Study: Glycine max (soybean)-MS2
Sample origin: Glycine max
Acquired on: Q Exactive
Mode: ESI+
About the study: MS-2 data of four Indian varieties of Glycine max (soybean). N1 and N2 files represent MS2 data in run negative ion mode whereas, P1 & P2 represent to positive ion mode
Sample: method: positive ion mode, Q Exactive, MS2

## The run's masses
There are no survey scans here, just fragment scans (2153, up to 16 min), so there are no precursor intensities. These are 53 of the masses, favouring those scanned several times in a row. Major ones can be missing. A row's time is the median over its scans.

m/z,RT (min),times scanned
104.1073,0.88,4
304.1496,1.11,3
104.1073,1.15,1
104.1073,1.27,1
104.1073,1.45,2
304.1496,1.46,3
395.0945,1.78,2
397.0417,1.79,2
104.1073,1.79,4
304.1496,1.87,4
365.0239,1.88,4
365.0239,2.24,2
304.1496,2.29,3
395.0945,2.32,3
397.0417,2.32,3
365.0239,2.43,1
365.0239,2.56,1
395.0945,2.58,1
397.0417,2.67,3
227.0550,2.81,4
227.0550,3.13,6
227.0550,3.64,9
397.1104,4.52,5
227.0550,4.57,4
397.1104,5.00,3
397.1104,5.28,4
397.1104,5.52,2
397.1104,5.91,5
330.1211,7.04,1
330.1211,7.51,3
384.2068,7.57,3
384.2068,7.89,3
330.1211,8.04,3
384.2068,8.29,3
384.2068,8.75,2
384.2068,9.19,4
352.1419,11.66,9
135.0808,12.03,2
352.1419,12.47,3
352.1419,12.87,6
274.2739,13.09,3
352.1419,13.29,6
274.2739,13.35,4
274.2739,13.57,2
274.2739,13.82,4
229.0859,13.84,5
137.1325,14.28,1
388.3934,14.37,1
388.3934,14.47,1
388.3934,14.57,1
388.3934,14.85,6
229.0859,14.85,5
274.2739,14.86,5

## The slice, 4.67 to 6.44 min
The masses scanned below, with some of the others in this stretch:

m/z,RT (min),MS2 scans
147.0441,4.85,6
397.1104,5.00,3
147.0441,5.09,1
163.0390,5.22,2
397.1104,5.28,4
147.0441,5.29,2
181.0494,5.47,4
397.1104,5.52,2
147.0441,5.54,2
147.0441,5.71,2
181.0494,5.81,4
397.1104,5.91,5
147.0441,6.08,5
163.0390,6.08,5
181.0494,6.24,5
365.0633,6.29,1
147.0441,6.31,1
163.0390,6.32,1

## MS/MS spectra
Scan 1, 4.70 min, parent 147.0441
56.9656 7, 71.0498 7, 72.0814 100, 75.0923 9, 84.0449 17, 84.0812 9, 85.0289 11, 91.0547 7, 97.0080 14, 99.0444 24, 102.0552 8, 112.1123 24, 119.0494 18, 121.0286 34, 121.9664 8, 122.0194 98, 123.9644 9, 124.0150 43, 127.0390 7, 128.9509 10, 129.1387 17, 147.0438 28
Tentative composition C9H7O2+. This spectrum alone may not be enough to confirm it. Much of the strong signal is not assigned to this ion.

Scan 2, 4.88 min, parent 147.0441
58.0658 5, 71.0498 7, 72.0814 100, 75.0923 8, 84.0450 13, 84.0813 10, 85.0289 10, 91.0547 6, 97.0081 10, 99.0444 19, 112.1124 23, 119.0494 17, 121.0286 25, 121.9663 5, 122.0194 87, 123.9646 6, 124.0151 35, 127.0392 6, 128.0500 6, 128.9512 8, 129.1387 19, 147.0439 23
Ion formula C9H7O2+; adduct and structure open. A better scan would help confirm this. Much of the strong signal is not assigned to this ion.

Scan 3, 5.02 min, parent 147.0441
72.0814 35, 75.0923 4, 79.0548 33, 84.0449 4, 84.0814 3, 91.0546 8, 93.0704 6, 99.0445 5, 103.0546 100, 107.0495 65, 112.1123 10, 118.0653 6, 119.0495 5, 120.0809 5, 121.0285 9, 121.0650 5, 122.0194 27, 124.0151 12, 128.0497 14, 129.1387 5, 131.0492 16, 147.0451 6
Ion formula C9H7O2+; adduct and structure open. Confidence 0.98.
Assigned peaks:
  91.0546 = C7H7+ loss of C2O2
  103.0546 = C8H7+ loss of CO2
  119.0495 = C8H7O+ loss of CO
  121.0285 = C7H5O2+ loss of C2H2
  147.0451 = C9H7O2+ precursor

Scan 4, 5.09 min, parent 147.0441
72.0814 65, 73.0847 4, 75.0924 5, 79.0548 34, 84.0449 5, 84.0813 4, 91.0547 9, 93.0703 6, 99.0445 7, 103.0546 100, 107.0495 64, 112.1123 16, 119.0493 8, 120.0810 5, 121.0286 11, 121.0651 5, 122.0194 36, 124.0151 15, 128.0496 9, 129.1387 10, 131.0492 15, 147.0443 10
Ion formula C9H7O2+; adduct and structure open. Confidence 0.98.
Assigned peaks:
  91.0547 = C7H7+ loss of C2O2
  103.0546 = C8H7+ loss of CO2
  119.0493 = C8H7O+ loss of CO
  121.0286 = C7H5O2+ loss of C2H2
  147.0443 = C9H7O2+ precursor

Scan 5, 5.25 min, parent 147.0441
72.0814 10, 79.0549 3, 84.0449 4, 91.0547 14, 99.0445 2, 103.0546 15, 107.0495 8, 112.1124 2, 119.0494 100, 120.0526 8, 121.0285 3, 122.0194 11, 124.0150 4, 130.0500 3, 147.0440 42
Ion formula C9H7O2+; adduct and structure open. Confidence 1.00.
Assigned peaks:
  91.0547 = C7H7+ loss of C2O2
  103.0546 = C8H7+ loss of CO2
  119.0494 = C8H7O+ loss of CO
  147.0440 = C9H7O2+ precursor

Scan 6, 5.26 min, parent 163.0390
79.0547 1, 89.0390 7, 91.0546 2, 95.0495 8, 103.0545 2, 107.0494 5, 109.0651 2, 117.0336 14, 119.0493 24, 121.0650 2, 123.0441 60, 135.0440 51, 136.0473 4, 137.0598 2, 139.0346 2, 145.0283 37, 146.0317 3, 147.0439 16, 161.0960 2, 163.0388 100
Ion formula C9H7O3+; adduct and structure open. Confidence 1.00.
Assigned peaks:
  89.0390 = C7H5+ loss of C2H2O3
  107.0494 = C7H7O+ loss of C2O2
  117.0336 = C8H5O+ loss of CH2O2
  119.0493 = C8H7O+ loss of CO2
  135.0440 = C8H7O2+ loss of CO
  145.0283 = C9H5O2+ loss of H2O
  163.0388 = C9H7O3+ precursor

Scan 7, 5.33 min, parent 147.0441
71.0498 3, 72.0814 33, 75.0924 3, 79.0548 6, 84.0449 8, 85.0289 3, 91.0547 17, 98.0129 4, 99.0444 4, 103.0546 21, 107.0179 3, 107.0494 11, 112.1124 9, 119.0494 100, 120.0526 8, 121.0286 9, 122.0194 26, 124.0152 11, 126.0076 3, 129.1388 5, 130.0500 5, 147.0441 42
Ion formula C9H7O2+; adduct and structure open. Confidence 0.99.
Assigned peaks:
  91.0547 = C7H7+ loss of C2O2
  103.0546 = C8H7+ loss of CO2
  119.0494 = C8H7O+ loss of CO
  121.0286 = C7H5O2+ loss of C2H2
  147.0441 = C9H7O2+ precursor

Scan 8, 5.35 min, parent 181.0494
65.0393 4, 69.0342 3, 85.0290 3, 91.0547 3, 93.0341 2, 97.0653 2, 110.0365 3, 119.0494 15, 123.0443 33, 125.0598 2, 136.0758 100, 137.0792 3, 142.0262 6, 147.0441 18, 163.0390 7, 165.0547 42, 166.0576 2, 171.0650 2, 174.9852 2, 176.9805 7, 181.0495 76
Ion formula C9H9O4+; adduct and structure open.

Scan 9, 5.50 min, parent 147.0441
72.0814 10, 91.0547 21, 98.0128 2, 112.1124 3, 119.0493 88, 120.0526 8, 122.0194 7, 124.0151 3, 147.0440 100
Ion formula C9H7O2+; adduct and structure open. Confidence 1.00.
Assigned peaks:
  91.0547 = C7H7+ loss of C2O2
  119.0493 = C8H7O+ loss of CO
  147.0440 = C9H7O2+ precursor

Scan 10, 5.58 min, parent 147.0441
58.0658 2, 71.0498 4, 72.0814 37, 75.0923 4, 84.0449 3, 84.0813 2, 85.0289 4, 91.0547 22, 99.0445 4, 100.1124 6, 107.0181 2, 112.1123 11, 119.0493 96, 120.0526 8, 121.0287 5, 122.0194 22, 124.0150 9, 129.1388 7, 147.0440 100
Ion formula C9H7O2+; adduct and structure open. Confidence 1.00.
Assigned peaks:
  91.0547 = C7H7+ loss of C2O2
  119.0493 = C8H7O+ loss of CO
  121.0287 = C7H5O2+ loss of C2H2
  147.0440 = C9H7O2+ precursor

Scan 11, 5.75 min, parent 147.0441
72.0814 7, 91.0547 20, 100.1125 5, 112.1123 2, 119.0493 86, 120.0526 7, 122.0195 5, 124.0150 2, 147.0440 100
Ion formula C9H7O2+; adduct and structure open. Confidence 1.00.
Assigned peaks:
  91.0547 = C7H7+ loss of C2O2
  119.0493 = C8H7O+ loss of CO
  147.0440 = C9H7O2+ precursor

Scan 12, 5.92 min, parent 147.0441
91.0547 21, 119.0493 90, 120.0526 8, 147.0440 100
Ion formula C9H7O2+; adduct and structure open. Confidence 1.00.
Assigned peaks:
  91.0547 = C7H7+ loss of C2O2
  119.0493 = C8H7O+ loss of CO
  147.0440 = C9H7O2+ precursor

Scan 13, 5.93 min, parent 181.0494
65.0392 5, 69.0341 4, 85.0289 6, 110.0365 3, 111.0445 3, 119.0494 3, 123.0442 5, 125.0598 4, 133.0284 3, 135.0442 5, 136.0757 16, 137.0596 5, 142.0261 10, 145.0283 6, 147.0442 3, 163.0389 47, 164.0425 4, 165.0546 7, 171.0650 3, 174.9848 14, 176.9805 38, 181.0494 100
Ion formula C9H9O4+; adduct and structure open. Confidence 0.91.
Assigned peaks:
  65.0392 = C5H5+
  69.0341 = C4H5O+
  85.0289 = C4H5O2+ loss of C5H4O2
  111.0445 = C6H7O2+ loss of C3H2O2
  119.0494 = C8H7O+ loss of CH2O3
  123.0442 = C7H7O2+ loss of C2H2O2
  125.0598 = C7H9O2+ loss of C2O2
  133.0284 = C8H5O2+ loss of CH4O2
  135.0442 = C8H7O2+ loss of CH2O2
  137.0596 = C8H9O2+ loss of CO2
  142.0261 = C6H6O4+•
  145.0283 = C9H5O2+ loss of 2 H2O
  163.0389 = C9H7O3+ loss of H2O
  181.0494 = C9H9O4+ precursor

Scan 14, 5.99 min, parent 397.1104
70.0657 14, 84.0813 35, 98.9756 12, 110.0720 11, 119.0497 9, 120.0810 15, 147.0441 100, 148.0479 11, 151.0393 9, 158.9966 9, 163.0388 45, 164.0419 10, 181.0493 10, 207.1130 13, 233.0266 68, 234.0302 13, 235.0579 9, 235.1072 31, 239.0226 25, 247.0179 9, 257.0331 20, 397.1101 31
Probably not a sample metabolite as such: calcium adduct ion, CaC16H25N2O5S+. Confidence 0.58.

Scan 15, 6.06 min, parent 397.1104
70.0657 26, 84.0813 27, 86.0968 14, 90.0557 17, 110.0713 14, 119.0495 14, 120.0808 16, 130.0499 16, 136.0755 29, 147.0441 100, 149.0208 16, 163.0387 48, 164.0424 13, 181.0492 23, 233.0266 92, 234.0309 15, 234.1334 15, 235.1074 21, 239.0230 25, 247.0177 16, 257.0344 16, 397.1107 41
Probably not a sample metabolite as such: calcium adduct ion, CaC16H25N2O5S+. Confidence 0.58.

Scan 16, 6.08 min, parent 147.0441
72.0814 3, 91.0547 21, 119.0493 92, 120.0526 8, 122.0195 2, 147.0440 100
Ion formula C9H7O2+; adduct and structure open. Confidence 1.00.
Assigned peaks:
  91.0547 = C7H7+ loss of C2O2
  119.0493 = C8H7O+ loss of CO
  147.0440 = C9H7O2+ precursor

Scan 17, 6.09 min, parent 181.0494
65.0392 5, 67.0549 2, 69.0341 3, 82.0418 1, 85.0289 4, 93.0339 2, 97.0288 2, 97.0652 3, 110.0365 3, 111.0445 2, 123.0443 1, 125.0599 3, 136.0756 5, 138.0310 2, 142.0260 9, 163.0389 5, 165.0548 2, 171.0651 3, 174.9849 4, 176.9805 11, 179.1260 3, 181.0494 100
Ion formula C9H9O4+; adduct and structure open. Confidence 0.98.
Assigned peaks:
  65.0392 = C5H5+
  67.0549 = C5H7+
  69.0341 = C4H5O+
  85.0289 = C4H5O2+ loss of C5H4O2
  93.0339 = C6H5O+ loss of C3H4O3
  97.0288 = C5H5O2+ loss of C4H4O2
  97.0652 = C6H9O+ loss of C3O3
  110.0365 = C6H6O2+•
  111.0445 = C6H7O2+ loss of C3H2O2
  123.0443 = C7H7O2+ loss of C2H2O2
  125.0599 = C7H9O2+ loss of C2O2
  138.0310 = C7H6O3+•
  142.0260 = C6H6O4+•
  163.0389 = C9H7O3+ loss of H2O
  181.0494 = C9H9O4+ precursor

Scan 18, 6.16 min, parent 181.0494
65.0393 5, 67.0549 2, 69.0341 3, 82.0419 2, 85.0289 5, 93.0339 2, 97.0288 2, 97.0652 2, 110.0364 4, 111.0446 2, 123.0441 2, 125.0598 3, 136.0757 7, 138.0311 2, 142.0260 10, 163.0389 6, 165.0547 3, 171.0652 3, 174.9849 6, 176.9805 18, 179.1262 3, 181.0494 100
Ion formula C9H9O4+; adduct and structure open. Confidence 0.98.
Assigned peaks:
  65.0393 = C5H5+
  67.0549 = C5H7+
  69.0341 = C4H5O+
  85.0289 = C4H5O2+ loss of C5H4O2
  93.0339 = C6H5O+ loss of C3H4O3
  97.0288 = C5H5O2+ loss of C4H4O2
  97.0652 = C6H9O+ loss of C3O3
  110.0364 = C6H6O2+•
  111.0446 = C6H7O2+ loss of C3H2O2
  123.0441 = C7H7O2+ loss of C2H2O2
  125.0598 = C7H9O2+ loss of C2O2
  138.0311 = C7H6O3+•
  142.0260 = C6H6O4+•
  163.0389 = C9H7O3+ loss of H2O
  181.0494 = C9H9O4+ precursor

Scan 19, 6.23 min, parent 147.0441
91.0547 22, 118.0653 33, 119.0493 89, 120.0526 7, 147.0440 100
Ion formula C9H7O2+; adduct and structure open. Confidence 1.00.
Assigned peaks:
  91.0547 = C7H7+ loss of C2O2
  119.0493 = C8H7O+ loss of CO
  147.0440 = C9H7O2+ precursor

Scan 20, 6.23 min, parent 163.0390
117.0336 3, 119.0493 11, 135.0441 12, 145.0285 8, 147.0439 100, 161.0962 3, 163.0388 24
Ion formula C9H7O3+; adduct and structure open.

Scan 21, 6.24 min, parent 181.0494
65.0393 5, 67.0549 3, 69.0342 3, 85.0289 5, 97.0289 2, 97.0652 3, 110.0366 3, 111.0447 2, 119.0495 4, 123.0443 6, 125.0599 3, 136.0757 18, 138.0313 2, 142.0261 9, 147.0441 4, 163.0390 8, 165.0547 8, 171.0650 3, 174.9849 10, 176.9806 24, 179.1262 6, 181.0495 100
Ion formula C9H9O4+; adduct and structure open.

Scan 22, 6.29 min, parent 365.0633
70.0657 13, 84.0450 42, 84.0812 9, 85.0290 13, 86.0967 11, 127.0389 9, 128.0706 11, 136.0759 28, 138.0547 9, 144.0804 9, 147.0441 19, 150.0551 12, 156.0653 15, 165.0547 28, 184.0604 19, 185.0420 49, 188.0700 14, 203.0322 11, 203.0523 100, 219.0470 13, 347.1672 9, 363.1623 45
Probably not a sample metabolite as such: calcium adduct ion, CaC15H19NO5S+. Confidence 0.51.

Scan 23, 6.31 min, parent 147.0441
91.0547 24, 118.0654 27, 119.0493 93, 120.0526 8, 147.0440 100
Ion formula C9H7O2+; adduct and structure open. Confidence 1.00.
Assigned peaks:
  91.0547 = C7H7+ loss of C2O2
  119.0493 = C8H7O+ loss of CO
  147.0440 = C9H7O2+ precursor

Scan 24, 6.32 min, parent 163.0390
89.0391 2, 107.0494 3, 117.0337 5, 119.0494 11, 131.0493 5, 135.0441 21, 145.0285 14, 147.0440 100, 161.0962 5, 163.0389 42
Ion formula C9H7O3+; adduct and structure open.

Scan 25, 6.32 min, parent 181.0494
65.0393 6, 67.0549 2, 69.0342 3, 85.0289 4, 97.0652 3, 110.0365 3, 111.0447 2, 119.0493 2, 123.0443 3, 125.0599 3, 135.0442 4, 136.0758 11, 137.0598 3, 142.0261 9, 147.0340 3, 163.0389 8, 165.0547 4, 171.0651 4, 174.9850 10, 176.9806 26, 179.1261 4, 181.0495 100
Ion formula C9H9O4+; adduct and structure open.

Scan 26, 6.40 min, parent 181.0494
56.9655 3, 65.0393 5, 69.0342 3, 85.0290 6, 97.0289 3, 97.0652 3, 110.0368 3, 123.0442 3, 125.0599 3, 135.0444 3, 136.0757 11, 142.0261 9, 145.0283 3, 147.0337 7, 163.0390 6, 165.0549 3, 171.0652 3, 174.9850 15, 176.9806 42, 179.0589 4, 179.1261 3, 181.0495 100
Ion formula C9H9O4+; adduct and structure open.

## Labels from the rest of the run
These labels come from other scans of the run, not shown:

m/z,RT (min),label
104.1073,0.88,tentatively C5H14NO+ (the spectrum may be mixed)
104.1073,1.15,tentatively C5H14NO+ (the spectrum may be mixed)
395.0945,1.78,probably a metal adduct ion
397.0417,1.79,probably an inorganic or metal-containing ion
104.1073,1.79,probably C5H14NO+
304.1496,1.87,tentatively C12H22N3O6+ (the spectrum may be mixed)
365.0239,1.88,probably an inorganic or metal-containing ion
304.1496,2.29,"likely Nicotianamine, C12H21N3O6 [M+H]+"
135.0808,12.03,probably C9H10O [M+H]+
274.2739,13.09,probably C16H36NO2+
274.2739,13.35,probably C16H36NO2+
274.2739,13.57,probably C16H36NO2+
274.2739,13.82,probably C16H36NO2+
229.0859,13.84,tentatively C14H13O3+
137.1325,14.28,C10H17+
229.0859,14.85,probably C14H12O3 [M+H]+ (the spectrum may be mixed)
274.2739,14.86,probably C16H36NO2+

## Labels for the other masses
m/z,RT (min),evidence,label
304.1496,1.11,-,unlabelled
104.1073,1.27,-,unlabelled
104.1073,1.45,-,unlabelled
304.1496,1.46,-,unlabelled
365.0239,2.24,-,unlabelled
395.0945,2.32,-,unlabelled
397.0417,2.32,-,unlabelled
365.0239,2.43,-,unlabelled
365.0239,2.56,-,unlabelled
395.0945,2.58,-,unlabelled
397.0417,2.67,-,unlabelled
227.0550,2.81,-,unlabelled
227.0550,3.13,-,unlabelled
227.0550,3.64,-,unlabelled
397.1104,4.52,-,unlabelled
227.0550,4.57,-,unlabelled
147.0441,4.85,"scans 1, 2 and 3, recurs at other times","tentatively C9H7O2+ (the spectrum may be mixed) (perhaps background, or a peak's tail)"
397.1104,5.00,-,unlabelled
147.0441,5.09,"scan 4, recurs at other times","C9H7O2+ (perhaps background, or a peak's tail)"
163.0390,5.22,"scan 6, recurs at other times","C9H7O3+ (perhaps background, or a peak's tail)"
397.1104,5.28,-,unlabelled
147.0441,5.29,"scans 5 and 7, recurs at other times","C9H7O2+ (perhaps background, or a peak's tail)"
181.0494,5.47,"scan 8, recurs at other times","probably C9H9O4+ (perhaps background, or a peak's tail)"
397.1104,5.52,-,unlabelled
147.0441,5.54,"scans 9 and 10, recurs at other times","C9H7O2+ (perhaps background, or a peak's tail)"
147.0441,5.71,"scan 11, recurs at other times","C9H7O2+ (perhaps background, or a peak's tail)"
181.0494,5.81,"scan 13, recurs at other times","C9H9O4+ (perhaps background, or a peak's tail)"
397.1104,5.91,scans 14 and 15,probably a calcium adduct ion
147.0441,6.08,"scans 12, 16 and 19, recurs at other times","C9H7O2+ (perhaps background, or a peak's tail)"
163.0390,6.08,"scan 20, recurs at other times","probably C9H7O3+ (perhaps background, or a peak's tail)"
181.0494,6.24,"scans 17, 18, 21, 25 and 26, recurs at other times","C9H9O4+ (perhaps background, or a peak's tail)"
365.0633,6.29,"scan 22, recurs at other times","probably a calcium adduct ion (perhaps background, or a peak's tail)"
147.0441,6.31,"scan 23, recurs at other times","C9H7O2+ (perhaps background, or a peak's tail)"
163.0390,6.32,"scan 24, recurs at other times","probably C9H7O3+ (perhaps background, or a peak's tail)"
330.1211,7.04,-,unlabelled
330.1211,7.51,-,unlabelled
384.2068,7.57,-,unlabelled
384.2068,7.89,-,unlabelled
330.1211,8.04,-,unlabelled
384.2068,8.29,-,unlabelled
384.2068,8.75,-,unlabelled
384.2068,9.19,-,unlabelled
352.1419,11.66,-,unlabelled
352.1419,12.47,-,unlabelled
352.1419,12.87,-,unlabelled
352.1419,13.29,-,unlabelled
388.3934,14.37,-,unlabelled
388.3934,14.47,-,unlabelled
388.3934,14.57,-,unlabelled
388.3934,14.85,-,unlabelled